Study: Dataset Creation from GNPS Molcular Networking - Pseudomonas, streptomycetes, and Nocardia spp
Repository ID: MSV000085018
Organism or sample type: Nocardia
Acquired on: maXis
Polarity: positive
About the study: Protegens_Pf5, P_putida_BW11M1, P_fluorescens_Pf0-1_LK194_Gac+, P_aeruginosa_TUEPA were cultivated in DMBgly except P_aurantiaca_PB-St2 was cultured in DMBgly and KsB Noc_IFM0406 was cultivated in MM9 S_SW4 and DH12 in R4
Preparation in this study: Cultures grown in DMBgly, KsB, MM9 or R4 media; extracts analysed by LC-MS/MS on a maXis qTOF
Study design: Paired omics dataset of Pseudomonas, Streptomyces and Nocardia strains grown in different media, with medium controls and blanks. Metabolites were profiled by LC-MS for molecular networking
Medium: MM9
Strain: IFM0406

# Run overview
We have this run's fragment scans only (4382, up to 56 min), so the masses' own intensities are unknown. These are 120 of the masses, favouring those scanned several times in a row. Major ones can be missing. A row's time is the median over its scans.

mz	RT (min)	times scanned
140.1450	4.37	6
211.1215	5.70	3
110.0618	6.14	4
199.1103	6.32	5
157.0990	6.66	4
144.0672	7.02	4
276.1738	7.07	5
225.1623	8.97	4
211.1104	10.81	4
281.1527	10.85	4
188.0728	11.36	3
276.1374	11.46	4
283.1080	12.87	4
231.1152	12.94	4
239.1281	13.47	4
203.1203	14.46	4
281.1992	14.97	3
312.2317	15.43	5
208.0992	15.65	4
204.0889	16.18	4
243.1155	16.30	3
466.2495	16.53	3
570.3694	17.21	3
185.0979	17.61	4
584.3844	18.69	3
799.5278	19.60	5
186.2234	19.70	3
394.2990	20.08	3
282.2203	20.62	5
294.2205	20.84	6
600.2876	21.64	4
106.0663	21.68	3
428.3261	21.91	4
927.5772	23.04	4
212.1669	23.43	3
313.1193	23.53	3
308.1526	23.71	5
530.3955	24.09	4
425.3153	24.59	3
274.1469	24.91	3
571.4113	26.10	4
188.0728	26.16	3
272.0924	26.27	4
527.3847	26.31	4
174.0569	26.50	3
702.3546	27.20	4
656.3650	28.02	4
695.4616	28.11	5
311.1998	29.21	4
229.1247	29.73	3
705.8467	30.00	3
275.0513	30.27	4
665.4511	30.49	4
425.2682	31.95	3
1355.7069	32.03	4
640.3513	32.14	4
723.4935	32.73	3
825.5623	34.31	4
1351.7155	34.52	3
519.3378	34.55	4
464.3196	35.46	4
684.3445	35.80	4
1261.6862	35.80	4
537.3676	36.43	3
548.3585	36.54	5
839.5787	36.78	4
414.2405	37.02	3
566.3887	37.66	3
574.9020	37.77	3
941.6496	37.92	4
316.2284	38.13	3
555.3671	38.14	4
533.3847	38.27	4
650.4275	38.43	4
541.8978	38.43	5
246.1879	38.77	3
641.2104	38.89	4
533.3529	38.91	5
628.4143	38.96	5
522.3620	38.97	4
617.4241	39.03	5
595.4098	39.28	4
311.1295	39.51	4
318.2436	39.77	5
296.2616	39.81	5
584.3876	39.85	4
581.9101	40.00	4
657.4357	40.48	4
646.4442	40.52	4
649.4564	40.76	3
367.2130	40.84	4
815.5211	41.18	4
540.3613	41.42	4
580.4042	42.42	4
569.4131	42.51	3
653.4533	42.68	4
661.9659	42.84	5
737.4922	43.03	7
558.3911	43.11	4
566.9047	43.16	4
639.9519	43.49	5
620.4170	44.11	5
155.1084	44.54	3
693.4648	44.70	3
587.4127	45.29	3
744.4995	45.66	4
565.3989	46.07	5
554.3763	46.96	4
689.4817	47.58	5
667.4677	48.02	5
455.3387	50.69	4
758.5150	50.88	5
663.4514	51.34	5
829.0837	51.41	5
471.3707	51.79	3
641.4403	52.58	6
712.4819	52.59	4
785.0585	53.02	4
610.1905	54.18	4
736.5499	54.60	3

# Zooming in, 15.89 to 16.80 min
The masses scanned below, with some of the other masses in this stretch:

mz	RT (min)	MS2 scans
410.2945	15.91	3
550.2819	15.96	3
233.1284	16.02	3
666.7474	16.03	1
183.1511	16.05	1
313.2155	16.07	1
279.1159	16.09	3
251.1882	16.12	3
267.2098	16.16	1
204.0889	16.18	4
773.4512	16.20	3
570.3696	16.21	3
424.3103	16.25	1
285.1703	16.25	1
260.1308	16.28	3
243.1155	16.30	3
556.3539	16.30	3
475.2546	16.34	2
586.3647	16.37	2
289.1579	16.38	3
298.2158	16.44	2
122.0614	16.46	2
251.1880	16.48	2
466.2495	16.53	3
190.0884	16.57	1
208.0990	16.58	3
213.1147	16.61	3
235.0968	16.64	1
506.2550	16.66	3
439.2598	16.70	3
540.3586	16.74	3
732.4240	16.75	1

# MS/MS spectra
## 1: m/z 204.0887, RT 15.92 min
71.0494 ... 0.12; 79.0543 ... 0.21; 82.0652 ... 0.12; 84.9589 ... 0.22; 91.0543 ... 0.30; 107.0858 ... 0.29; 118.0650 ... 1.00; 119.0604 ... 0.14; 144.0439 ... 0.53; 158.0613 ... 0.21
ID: Fragments with one fitting formula: 119.0604 C7H7N2+, 82.0652 C5H8N+, 79.0543 C6H7+.

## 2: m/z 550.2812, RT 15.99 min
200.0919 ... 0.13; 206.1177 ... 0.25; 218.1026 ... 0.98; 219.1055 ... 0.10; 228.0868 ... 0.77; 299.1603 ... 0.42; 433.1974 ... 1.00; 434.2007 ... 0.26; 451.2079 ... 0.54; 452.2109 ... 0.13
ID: C27H40N3O9+; most likely C27H39N3O9 as [M+H]+. No structure assigned. Estimated probability 0.99. Class: Peptidomimetics.
Peaks: 200.0919 C9H14NO4+; 206.1177 C12H16NO2+; 218.1026 C9H16NO5+; 228.0868 C10H14NO5+; 299.1603 C14H23N2O5+; 433.1974 C22H29N2O7+; 451.2079 C22H31N2O8+ loss of C5H9NO

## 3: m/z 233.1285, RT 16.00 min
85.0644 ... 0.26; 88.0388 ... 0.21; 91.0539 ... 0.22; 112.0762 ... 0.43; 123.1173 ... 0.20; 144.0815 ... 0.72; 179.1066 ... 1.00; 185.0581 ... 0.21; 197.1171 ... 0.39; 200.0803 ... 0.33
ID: Fragments with one fitting formula: 144.0815 C10H10N+, 123.1173 C9H15+, 112.0762 C6H10NO+, 91.0539 C7H7+, 88.0388 C3H6NO2+. Possible markers: 91.0539 (benzyl or tropylium).

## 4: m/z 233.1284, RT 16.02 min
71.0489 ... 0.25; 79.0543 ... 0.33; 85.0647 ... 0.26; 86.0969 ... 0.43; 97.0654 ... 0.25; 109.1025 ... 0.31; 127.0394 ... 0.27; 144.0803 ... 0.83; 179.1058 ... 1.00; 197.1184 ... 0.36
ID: Fragments with one fitting formula: 144.0803 C10H10N+, 97.0654 C6H9O+, 86.0969 C5H12N+, 79.0543 C6H7+. Possible markers: 86.0969 (leucine or isoleucine immonium).

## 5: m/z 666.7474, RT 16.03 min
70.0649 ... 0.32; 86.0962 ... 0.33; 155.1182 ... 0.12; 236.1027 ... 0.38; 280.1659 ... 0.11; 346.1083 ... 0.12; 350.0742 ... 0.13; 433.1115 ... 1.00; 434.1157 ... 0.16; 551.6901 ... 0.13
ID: Fragments with one fitting formula: 86.0962 C5H12N+, 70.0649 C4H8N+. Possible markers: 86.0962 (leucine or isoleucine immonium), 70.0649 (proline immonium).

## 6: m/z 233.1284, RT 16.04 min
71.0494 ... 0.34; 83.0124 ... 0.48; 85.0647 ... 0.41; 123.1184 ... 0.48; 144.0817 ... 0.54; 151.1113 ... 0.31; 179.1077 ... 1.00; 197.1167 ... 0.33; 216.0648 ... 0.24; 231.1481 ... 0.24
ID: Fragments with one fitting formula: 144.0817 C10H10N+, 83.0124 C4H3O2+.

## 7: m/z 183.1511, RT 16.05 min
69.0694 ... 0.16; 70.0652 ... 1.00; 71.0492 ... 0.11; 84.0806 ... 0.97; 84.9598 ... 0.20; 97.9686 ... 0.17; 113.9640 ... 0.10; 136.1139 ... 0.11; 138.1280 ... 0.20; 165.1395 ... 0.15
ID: C10H19N2O+; most likely C10H18N2O as [M+H]+. No structure assigned. Estimated probability 0.93.
Peaks: 69.0694 C5H9+; 70.0652 C4H8N+; 71.0492 C4H7O+; 84.0806 C5H10N+ loss of C5H9NO; 138.1280 C9H16N+ loss of CH3NO; 165.1395 C10H17N2+ loss of H2O

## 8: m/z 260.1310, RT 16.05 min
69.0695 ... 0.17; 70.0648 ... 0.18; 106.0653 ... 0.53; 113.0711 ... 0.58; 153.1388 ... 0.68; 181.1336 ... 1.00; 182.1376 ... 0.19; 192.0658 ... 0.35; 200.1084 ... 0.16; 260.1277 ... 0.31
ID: Tentative composition C15H18NO3+. Some main peaks are unassigned, so the spectrum may be mixed.

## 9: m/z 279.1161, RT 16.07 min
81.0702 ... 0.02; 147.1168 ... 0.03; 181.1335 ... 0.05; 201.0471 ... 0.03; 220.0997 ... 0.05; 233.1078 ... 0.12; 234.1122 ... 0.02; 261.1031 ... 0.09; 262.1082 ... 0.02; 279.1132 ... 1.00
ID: C17H15N2O2+; most likely C17H14N2O2 as [M+H]+. No structure assigned. Estimated probability 0.84.
Peaks: 81.0702 C6H9+; 220.0997 C15H12N2+•; 233.1078 C16H13N2+ loss of CH2O2; 261.1031 C17H13N2O+ loss of H2O; 279.1132 C17H15N2O2+ (precursor)

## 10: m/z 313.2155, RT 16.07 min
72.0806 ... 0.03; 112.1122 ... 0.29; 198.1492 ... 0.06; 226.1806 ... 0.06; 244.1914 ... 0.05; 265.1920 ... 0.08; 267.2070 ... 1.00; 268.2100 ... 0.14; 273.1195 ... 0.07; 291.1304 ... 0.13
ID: C16H29N2O4+; most likely C16H28N2O4 as [M+H]+. No structure assigned. Estimated probability 0.81.
Peaks: 112.1122 C7H14N+; 198.1492 C11H20NO2+; 226.1806 C13H24NO2+ loss of C3H5NO2; 244.1914 C13H26NO3+ loss of C3H3NO; 265.1920 C15H25N2O2+ loss of CH4O2; 267.2070 C15H27N2O2+ loss of CH2O2

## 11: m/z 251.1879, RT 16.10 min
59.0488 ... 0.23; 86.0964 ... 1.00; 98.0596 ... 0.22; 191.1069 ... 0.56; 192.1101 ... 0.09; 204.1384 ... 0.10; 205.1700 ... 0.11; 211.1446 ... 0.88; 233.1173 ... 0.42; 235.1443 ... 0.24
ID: Fragments with one fitting formula: 86.0964 C5H12N+, 59.0488 C3H7O+. Possible markers: 86.0964 (leucine or isoleucine immonium).

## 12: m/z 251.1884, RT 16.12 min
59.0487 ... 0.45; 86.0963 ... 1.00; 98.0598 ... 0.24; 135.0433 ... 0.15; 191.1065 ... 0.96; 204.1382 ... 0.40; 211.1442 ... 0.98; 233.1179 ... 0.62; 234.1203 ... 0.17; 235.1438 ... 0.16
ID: Fragments with one fitting formula: 86.0963 C5H12N+, 59.0487 C3H7O+. Possible markers: 86.0963 (leucine or isoleucine immonium).

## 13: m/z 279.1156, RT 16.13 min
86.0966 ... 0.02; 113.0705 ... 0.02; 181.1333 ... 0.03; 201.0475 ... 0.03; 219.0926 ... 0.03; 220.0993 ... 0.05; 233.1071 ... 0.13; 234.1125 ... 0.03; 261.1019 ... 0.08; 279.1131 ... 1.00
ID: C17H15N2O2+; most likely C17H14N2O2 as [M+H]+. No structure assigned. Estimated probability 0.84.
Peaks: 113.0705 C5H9N2O+; 219.0926 C15H11N2+ loss of C2H4O2; 220.0993 C15H12N2+•; 233.1071 C16H13N2+ loss of CH2O2; 261.1019 C17H13N2O+ loss of H2O; 279.1131 C17H15N2O2+ (precursor)

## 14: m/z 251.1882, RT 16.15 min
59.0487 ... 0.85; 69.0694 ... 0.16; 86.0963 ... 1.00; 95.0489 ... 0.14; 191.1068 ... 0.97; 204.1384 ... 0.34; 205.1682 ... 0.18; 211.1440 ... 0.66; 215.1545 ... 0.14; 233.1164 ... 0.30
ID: Fragments with one fitting formula: 86.0963 C5H12N+, 59.0487 C3H7O+. Possible markers: 86.0963 (leucine or isoleucine immonium). Formula candidates: C13H23N4O+, score 0.23.

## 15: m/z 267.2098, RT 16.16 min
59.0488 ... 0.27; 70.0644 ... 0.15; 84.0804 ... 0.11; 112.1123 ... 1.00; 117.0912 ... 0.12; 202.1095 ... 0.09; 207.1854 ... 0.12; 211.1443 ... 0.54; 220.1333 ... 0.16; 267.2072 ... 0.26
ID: Tentative composition C15H27N2O2+. Estimated probability 0.60.
Peaks: 59.0488 C3H7O+; 70.0644 C4H8N+; 84.0804 C5H10N+; 112.1123 C7H14N+; 117.0912 C6H13O2+; 207.1854 C13H23N2+ loss of C2H4O2; 211.1443 C11H19N2O2+ loss of C4H8; 267.2072 C15H27N2O2+ (precursor)

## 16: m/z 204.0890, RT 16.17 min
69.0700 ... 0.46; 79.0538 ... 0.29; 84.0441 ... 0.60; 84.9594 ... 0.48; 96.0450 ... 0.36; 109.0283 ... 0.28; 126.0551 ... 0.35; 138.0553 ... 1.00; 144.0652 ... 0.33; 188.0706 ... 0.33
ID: Likely N-acetylglucosamine, CC(=O)NC1C(O)OC(CO)C(O)C1O or a close isomer (C8H15NO6, [M+H-H2O]+). Estimated probability 0.80.
Peaks: 69.0700 C5H9+; 79.0538 C6H7+; 84.0441 C4H6NO+; 96.0450 C5H6NO+; 109.0283 C6H5O2+; 126.0551 C6H8NO2+ loss of C2H6O3; 138.0553 C7H8NO2+; 144.0652 C6H10NO3+ loss of C2H4O2
Candidates, with the chance of each: N-acetylglucosamine, CC(=O)NC1C(O)OC(CO)C(O)C1O as [M+H-H2O]+: 0.27; CC1=NC2C(O1)OC(CO)C(O)C2O as [M+H]+: 0.04; not listed: 0.69

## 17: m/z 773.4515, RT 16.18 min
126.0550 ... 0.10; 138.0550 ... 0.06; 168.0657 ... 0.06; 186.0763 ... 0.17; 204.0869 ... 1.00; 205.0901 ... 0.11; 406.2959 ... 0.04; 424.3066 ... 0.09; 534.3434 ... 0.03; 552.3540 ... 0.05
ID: C38H65N2O14+; most likely C38H64N2O14 as [M+H]+. No structure assigned. Estimated probability 0.79.
Peaks: 126.0550 C6H8NO2+; 138.0550 C7H8NO2+; 168.0657 C8H10NO3+; 186.0763 C8H12NO4+; 204.0869 C8H14NO5+; 424.3066 C24H42NO5+; 552.3540 C30H50NO8+

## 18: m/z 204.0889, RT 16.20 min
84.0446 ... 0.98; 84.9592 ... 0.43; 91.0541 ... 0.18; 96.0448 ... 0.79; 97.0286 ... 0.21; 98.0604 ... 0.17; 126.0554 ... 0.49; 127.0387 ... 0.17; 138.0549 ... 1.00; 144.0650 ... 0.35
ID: Likely N-acetylglucosamine, CC(=O)NC1C(O)OC(CO)C(O)C1O or a close isomer (C8H15NO6, [M+H-H2O]+). Estimated probability 0.80.
Peaks: 84.0446 C4H6NO+; 91.0541 C7H7+; 96.0448 C5H6NO+; 97.0286 C5H5O2+; 98.0604 C5H8NO+; 126.0554 C6H8NO2+ loss of C2H6O3; 127.0387 C6H7O3+ loss of C2H7NO2; 138.0549 C7H8NO2+; 144.0650 C6H10NO3+ loss of C2H4O2
Candidates for C8H15NO6 [M+H-H2O]+, with the chance of each: N-acetylglucosamine, CC(=O)NC1C(O)OC(CO)C(O)C1O: 0.44; not listed: 0.56

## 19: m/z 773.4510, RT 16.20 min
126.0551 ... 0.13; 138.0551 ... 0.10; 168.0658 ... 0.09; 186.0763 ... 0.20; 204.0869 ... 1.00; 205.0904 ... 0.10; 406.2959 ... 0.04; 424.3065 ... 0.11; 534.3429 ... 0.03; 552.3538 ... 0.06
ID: C38H65N2O14+; most likely C38H64N2O14 as [M+H]+. No structure assigned. Estimated probability 0.79.
Peaks: 126.0551 C6H8NO2+; 138.0551 C7H8NO2+; 168.0658 C8H10NO3+; 186.0763 C8H12NO4+; 204.0869 C8H14NO5+; 424.3065 C24H42NO5+; 552.3538 C30H50NO8+

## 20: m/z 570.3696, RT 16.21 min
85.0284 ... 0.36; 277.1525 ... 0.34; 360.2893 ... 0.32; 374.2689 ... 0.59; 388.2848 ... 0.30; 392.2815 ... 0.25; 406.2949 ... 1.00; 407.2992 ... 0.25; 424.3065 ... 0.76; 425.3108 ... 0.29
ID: C30H52NO9+; most likely C30H51NO9 as [M+H]+. No structure assigned. Estimated probability 0.93.
Peaks: 85.0284 C4H5O2+; 360.2893 C23H38NO2+; 374.2689 C23H36NO3+; 388.2848 C24H38NO3+; 392.2815 C23H38NO4+; 406.2949 C24H40NO4+; 424.3065 C24H42NO5+

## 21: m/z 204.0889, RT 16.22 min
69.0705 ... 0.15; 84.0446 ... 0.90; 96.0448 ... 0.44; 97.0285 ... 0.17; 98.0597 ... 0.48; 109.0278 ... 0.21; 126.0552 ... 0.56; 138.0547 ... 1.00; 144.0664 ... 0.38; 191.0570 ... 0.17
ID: Likely N-acetylglucosamine, CC(=O)NC1C(O)OC(CO)C(O)C1O or a close isomer (C8H15NO6, [M+H-H2O]+). Estimated probability 0.80.
Peaks: 69.0705 C5H9+; 84.0446 C4H6NO+; 96.0448 C5H6NO+; 97.0285 C5H5O2+; 98.0597 C5H8NO+; 109.0278 C6H5O2+; 126.0552 C6H8NO2+ loss of C2H6O3; 138.0547 C7H8NO2+; 144.0664 C6H10NO3+ loss of C2H4O2
Candidates for C8H15NO6 [M+H-H2O]+, with the chance of each: N-acetylglucosamine, CC(=O)NC1C(O)OC(CO)C(O)C1O: 0.44; N-Acetyl-D-Mannosamine, CC(=O)NC(C=O)C(O)C(O)C(O)CO: 0.06; not listed: 0.50

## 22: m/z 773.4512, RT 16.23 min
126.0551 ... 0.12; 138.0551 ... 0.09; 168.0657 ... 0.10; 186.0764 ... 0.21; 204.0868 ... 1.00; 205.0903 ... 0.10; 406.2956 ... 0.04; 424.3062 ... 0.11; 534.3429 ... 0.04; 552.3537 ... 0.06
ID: C38H65N2O14+; most likely C38H64N2O14 as [M+H]+. No structure assigned. Estimated probability 0.79.
Peaks: 126.0551 C6H8NO2+; 138.0551 C7H8NO2+; 168.0657 C8H10NO3+; 186.0764 C8H12NO4+; 204.0868 C8H14NO5+; 424.3062 C24H42NO5+; 552.3537 C30H50NO8+

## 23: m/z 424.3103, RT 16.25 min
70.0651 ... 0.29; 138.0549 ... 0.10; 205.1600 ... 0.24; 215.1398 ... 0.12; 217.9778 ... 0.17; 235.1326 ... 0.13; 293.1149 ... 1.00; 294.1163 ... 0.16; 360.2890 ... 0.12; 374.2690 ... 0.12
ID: Tentative composition C24H42NO5+. Some main peaks are unassigned, so the spectrum may be mixed.

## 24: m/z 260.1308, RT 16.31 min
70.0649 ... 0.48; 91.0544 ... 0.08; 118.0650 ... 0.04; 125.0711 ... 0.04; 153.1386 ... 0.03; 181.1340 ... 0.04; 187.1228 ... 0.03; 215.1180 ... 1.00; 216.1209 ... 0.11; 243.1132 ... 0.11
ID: Fragments with one fitting formula: 70.0649 C4H8N+. Possible markers: 70.0649 (proline immonium).

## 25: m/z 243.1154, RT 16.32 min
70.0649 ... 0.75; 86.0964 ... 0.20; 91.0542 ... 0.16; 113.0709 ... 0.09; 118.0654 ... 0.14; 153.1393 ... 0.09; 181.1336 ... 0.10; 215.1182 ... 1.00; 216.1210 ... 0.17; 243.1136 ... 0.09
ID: C14H15N2O2+; most likely C14H14N2O2 as [M+H]+. No structure assigned. Estimated probability 0.83.
Peaks: 70.0649 C4H8N+; 91.0542 C7H7+; 113.0709 C5H9N2O+; 118.0654 C8H8N+; 215.1182 C13H15N2O+ loss of CO; 243.1136 C14H15N2O2+ (precursor)
Candidates, with the chance of each: O=C1NC(=Cc2ccccc2)C(=O)N2CCCC12 as [M+H]+: 0.50; O=C1NC(C(O)c2ccccc2)C(=O)N2CCCC12 as [M+H-H2O]+: 0.07; cyclo(tyrosyl-prolyl), O=C1NC(Cc2ccc(O)cc2)C(=O)N2CCCC12 as [M+H-H2O]+: 0.06; Penicillatide B, O=C1NC(O)(Cc2ccccc2)C(=O)N2CCCC12 as [M+H-H2O]+: 0.04; cyclo(-L-Phe-D-6-Hyp), O=C1C(Cc2ccccc2)N=C(O)C2(O)CCCN12 as [M+H-H2O]+: 0.03; not listed: 0.30

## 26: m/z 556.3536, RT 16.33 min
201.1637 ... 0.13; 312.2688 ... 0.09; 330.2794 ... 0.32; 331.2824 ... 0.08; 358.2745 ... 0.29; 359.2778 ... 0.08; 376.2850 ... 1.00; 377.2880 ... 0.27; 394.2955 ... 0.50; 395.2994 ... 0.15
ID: C29H50NO9+; most likely C29H49NO9 as [M+H]+. No structure assigned. Estimated probability 0.99.
Peaks: 201.1637 C15H21+; 312.2688 C22H34N+; 330.2794 C22H36NO+; 358.2745 C23H36NO2+; 376.2850 C23H38NO3+; 394.2955 C23H40NO4+

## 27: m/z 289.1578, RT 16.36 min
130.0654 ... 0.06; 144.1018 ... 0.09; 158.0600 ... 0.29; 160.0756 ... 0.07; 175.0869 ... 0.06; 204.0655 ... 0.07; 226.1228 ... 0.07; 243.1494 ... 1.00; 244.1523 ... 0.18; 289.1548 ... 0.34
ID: C16H21N2O3+; most likely C16H20N2O3 as [M+H]+. No structure assigned. Estimated probability 0.80. Class: Carboxylic acids and derivatives.
Peaks: 130.0654 C9H8N+; 144.1018 C7H14NO2+; 158.0600 C10H8NO+; 160.0756 C10H10NO+; 175.0869 C10H11N2O+; 204.0655 C11H10NO3+ loss of C5H11N; 226.1228 C15H16NO+ loss of CH5NO2; 243.1494 C15H19N2O+ loss of CH2O2; 289.1548 C16H21N2O3+ (precursor)

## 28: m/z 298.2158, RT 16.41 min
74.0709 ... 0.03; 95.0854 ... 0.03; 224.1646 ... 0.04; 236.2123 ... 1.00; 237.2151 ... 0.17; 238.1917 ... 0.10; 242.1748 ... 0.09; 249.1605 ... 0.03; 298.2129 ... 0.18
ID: Neutral losses: C2H4O2 to 238.1917. Formula candidates: C15H28N3O3+, score 0.17.

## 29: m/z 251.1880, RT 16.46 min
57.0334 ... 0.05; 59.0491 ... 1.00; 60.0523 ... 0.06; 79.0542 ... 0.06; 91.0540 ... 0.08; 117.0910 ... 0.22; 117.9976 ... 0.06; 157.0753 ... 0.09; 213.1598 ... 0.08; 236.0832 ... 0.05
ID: C12H27O5+; most likely C12H26O5 as [M+H]+. No structure assigned. Estimated probability 0.83. Class: Organooxygen compounds.
Peaks: 57.0334 C3H5O+; 59.0491 C3H7O+; 79.0542 C6H7+; 91.0540 C7H7+; 117.0910 C6H13O2+
Candidates for C12H26O5 [M+H]+, with the chance of each: Tetrapropylene glycol, CC(O)COC(C)COC(C)COC(C)CO: 0.44; CC(O)COC(C)COCC(C)OCC(C)O: 0.04; 1-[2-[2-(2-hydroxypropoxy)propoxy]propoxy]propan-2-ol, CC(O)COCC(C)OCC(C)OCC(C)O: 0.03; not listed: 0.49

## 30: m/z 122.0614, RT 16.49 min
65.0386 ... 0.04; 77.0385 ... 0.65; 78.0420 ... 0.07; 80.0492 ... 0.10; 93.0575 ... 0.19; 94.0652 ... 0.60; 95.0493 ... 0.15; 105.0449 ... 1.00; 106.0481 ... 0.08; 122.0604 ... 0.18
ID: C7H8NO+; most likely C7H7NO as [M+H]+. No structure assigned. Estimated probability 0.96.
Peaks: 77.0385 C6H5+ loss of CH3NO; 80.0492 C5H6N+ loss of C2H2O; 93.0575 C6H7N+•; 94.0652 C6H8N+ loss of CO; 95.0493 C6H7O+ loss of HCN
Candidates for C7H7NO [M+H]+, with the chance of each: 4-Aminobenzaldehyde, Nc1ccc(C=O)cc1: 0.18; Formanilide, O=CNc1ccccc1: 0.09; 3-aminobenzaldehyde, Nc1cccc(C=O)c1: 0.05; not listed: 0.68

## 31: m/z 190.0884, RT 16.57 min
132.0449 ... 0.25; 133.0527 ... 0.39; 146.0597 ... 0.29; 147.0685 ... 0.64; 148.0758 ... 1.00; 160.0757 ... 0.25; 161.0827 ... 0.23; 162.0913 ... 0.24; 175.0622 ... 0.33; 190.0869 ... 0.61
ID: Ion formula C11H12NO2+; adduct and structure open. Estimated probability 0.99.
Peaks: 132.0449 C8H6NO+ loss of C3H6O; 133.0527 C8H7NO+•; 146.0597 C9H8NO+ loss of C2H4O; 147.0685 C9H9NO+•; 148.0758 C9H10NO+ loss of C2H2O; 160.0757 C10H10NO+ loss of CH2O; 161.0827 C10H11NO+•; 162.0913 C10H12NO+ loss of CO; 175.0622 C10H9NO2+•; 190.0869 C11H12NO2+ (precursor)

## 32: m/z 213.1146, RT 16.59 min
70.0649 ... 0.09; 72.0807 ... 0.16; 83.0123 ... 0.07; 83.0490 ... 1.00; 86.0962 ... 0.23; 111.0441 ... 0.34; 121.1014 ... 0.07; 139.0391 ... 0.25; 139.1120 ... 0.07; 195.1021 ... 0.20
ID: Formula C11H16O4 ([M+H]+), rings plus double bonds: 4. No structure assigned.
Peaks: 83.0123 C4H3O2+; 83.0490 C5H7O+; 111.0441 C6H7O2+; 121.1014 C9H13+ loss of C2H4O4; 139.0391 C7H7O3+ loss of C4H10O; 139.1120 C9H15O+ loss of C2H2O3; 195.1021 C11H15O3+ loss of H2O

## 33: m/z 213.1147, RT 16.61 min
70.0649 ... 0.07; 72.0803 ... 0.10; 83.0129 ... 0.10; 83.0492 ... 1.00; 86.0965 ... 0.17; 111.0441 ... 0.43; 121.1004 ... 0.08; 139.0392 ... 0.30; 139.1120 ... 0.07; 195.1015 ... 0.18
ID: Formula only (level 4): C11H16O4, [M+H]+.
Peaks: 83.0129 C4H3O2+; 83.0492 C5H7O+; 111.0441 C6H7O2+; 121.1004 C9H13+ loss of C2H4O4; 139.0392 C7H7O3+ loss of C4H10O; 139.1120 C9H15O+ loss of C2H2O3; 195.1015 C11H15O3+ loss of H2O

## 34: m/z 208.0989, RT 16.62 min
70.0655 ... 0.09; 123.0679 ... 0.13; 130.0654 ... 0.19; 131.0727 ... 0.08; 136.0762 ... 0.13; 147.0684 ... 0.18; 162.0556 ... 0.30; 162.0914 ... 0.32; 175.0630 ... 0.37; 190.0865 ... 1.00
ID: C11H14NO3+; most likely C11H13NO3 as [M+H]+. No structure assigned. Estimated probability 0.90.
Peaks: 70.0655 C4H8N+; 123.0679 C7H9NO+•; 130.0654 C9H8N+ loss of C2H6O3; 136.0762 C8H10NO+ loss of C3H4O2; 147.0684 C9H9NO+•; 162.0556 C9H8NO2+ loss of C2H6O; 162.0914 C10H12NO+ loss of CH2O2; 175.0630 C10H9NO2+•; 190.0865 C11H12NO2+ loss of H2O

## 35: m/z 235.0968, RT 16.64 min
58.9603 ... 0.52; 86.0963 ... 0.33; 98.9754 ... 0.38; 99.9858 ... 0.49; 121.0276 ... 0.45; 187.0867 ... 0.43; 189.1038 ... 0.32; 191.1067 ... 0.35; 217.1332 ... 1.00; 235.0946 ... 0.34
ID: Elutes with scan 32, and together they fit one molecule, C11H16O4, as [M+H]+ there and [M+Na]+ here. From this scan alone: Fragments with one fitting formula: 86.0963 C5H12N+. Possible markers: 86.0963 (leucine or isoleucine immonium).

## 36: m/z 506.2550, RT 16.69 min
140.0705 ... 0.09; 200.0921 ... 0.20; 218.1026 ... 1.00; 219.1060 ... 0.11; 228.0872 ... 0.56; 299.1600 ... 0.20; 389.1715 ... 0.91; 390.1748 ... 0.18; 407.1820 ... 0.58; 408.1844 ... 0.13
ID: [M+H]+ of C25H35N3O8; a weak lead is Detoxin C1, CC(=O)NC(Cc1ccccc1)C(=O)OC(CC(=O)O)C1C(OC(C)=O)CCN1C(=O)C(N)C(C)C or something close to it. Estimated probability 0.52. Class: Peptidomimetics.
Peaks: 140.0705 C7H10NO2+; 200.0921 C9H14NO4+; 218.1026 C9H16NO5+; 228.0872 C10H14NO5+; 299.1600 C14H23N2O5+; 389.1715 C20H25N2O6+; 407.1820 C20H27N2O7+ loss of C5H9NO
Candidates for C25H35N3O8 [M+H]+, with the chance of each: Detoxin C1, CC(=O)NC(Cc1ccccc1)C(=O)OC(CC(=O)O)C1C(OC(C)=O)CCN1C(=O)C(N)C(C)C: 0.42; not listed: 0.58

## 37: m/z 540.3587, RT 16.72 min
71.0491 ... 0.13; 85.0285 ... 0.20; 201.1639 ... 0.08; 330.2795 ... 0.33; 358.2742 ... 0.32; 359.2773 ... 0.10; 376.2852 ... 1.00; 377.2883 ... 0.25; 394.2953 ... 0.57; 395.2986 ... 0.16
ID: C29H50NO8+; most likely C29H49NO8 as [M+H]+. No structure assigned. Estimated probability 0.97.
Peaks: 71.0491 C4H7O+; 85.0285 C4H5O2+; 201.1639 C15H21+; 330.2795 C22H36NO+; 358.2742 C23H36NO2+; 376.2852 C23H38NO3+; 394.2953 C23H40NO4+
Candidates for C29H49NO8 [M+H]+, with the chance of each: CC1=CCC2C(C)(CCC3C(C)(C)C(O)C(OC4OC(C)C(O)C(O)C4O)CC32C)C1CCC(N)C(=O)O: 0.10; not listed: 0.90

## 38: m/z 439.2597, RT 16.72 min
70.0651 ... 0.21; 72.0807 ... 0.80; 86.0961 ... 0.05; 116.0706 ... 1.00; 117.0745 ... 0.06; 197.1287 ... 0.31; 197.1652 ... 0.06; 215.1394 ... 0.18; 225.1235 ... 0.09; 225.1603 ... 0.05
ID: Fragments with one fitting formula: 116.0706 C5H10NO2+, 86.0961 C5H12N+, 72.0807 C4H10N+, 70.0651 C4H8N+. Possible markers: 70.0651 (proline immonium). Formula candidates: C21H35N4O6+, score 0.09.

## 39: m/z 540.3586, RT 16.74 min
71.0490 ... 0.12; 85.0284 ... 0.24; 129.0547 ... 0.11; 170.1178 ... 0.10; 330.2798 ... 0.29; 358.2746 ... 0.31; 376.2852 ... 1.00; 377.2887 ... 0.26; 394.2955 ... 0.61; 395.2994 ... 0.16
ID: C29H50NO8+; most likely C29H49NO8 as [M+H]+. No structure assigned. Estimated probability 0.97.
Peaks: 71.0490 C4H7O+; 85.0284 C4H5O2+; 129.0547 C6H9O3+; 170.1178 C9H16NO2+; 330.2798 C22H36NO+; 358.2746 C23H36NO2+; 376.2852 C23H38NO3+; 394.2955 C23H40NO4+
Candidates for C29H49NO8 [M+H]+, with the chance of each: CC1=CCC2C(C)(CCC3C(C)(C)C(O)C(OC4OC(C)C(O)C(O)C4O)CC32C)C1CCC(N)C(=O)O: 0.10; not listed: 0.90

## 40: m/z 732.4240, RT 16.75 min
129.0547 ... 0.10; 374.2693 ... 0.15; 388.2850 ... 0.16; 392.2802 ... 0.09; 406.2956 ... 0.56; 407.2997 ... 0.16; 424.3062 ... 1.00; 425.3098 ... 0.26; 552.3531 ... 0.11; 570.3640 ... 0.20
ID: C36H62NO14+; most likely C36H61NO14 as [M+H]+. No structure assigned. Estimated probability 0.92. Class: Steroids and steroid derivatives.
Peaks: 129.0547 C6H9O3+; 374.2693 C23H36NO3+; 388.2850 C24H38NO3+; 392.2802 C23H38NO4+; 406.2956 C24H40NO4+; 424.3062 C24H42NO5+; 552.3531 C30H50NO8+; 570.3640 C30H52NO9+

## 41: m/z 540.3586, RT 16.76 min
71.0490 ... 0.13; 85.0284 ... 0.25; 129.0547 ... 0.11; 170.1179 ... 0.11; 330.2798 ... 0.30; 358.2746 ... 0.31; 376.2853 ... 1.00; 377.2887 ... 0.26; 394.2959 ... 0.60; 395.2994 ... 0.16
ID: C29H50NO8+; most likely C29H49NO8 as [M+H]+. No structure assigned. Estimated probability 0.97.
Peaks: 71.0490 C4H7O+; 85.0284 C4H5O2+; 129.0547 C6H9O3+; 170.1179 C9H16NO2+; 330.2798 C22H36NO+; 358.2746 C23H36NO2+; 376.2853 C23H38NO3+; 394.2959 C23H40NO4+
Candidates for C29H49NO8 [M+H]+, with the chance of each: CC1=CCC2C(C)(CCC3C(C)(C)C(O)C(OC4OC(C)C(O)C(O)C4O)CC32C)C1CCC(N)C(=O)O: 0.10; not listed: 0.90

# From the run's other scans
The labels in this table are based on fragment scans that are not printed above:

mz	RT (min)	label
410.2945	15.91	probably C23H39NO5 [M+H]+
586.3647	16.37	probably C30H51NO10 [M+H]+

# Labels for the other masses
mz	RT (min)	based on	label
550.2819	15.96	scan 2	probably C27H39N3O9 [M+H]+
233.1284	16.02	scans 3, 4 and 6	unassigned
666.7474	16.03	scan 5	unassigned
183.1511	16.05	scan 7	probably C10H18N2O [M+H]+
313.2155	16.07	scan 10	probably C16H28N2O4 [M+H]+
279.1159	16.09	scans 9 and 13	probably C17H14N2O2 [M+H]+
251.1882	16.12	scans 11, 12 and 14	unassigned
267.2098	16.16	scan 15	tentatively C15H27N2O2+
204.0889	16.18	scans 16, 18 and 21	likely N-acetylglucosamine or an isomer, C8H15NO6 [M+H-H2O]+
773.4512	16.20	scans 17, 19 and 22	probably C38H64N2O14 [M+H]+
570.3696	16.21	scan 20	probably C30H51NO9 [M+H]+
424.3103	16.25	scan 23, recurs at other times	tentatively C24H42NO5+ (the spectrum may be mixed) (perhaps background, or a peak's tail)
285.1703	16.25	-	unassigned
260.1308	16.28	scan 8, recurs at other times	tentatively C15H18NO3+ (the spectrum may be mixed) (perhaps background, or a peak's tail)
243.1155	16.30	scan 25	probably C14H14N2O2 [M+H]+
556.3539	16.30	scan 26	probably C29H49NO9 [M+H]+
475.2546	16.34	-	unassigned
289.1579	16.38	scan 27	probably C16H20N2O3 [M+H]+
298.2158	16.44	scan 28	unassigned
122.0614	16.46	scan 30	probably C7H7NO [M+H]+
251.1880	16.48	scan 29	probably C12H26O5 [M+H]+
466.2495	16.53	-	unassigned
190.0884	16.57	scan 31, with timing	probably [M+H-H2O]+ of the molecule that gives 208.0990 (C11H13NO3)
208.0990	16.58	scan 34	probably C11H13NO3 [M+H]+
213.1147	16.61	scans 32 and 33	probably C11H16O4 [M+H]+
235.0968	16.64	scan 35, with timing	probably [M+Na]+ of the molecule that gives 213.1147 (C11H16O4)
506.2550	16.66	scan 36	tentatively Detoxin C1 or an isomer, C25H35N3O8 [M+H]+
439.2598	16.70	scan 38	unassigned
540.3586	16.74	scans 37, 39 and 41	probably C29H49NO8 [M+H]+
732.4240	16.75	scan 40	probably C36H61NO14 [M+H]+

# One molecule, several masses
- At 16.58 min, 2 masses probably come from one molecule, C11H13NO3: 208.0990 [M+H]+ and 190.0884 [M+H-H2O]+.
- At 16.61 min, 2 masses probably come from one molecule, C11H16O4: 213.1147 [M+H]+ and 235.0968 [M+Na]+.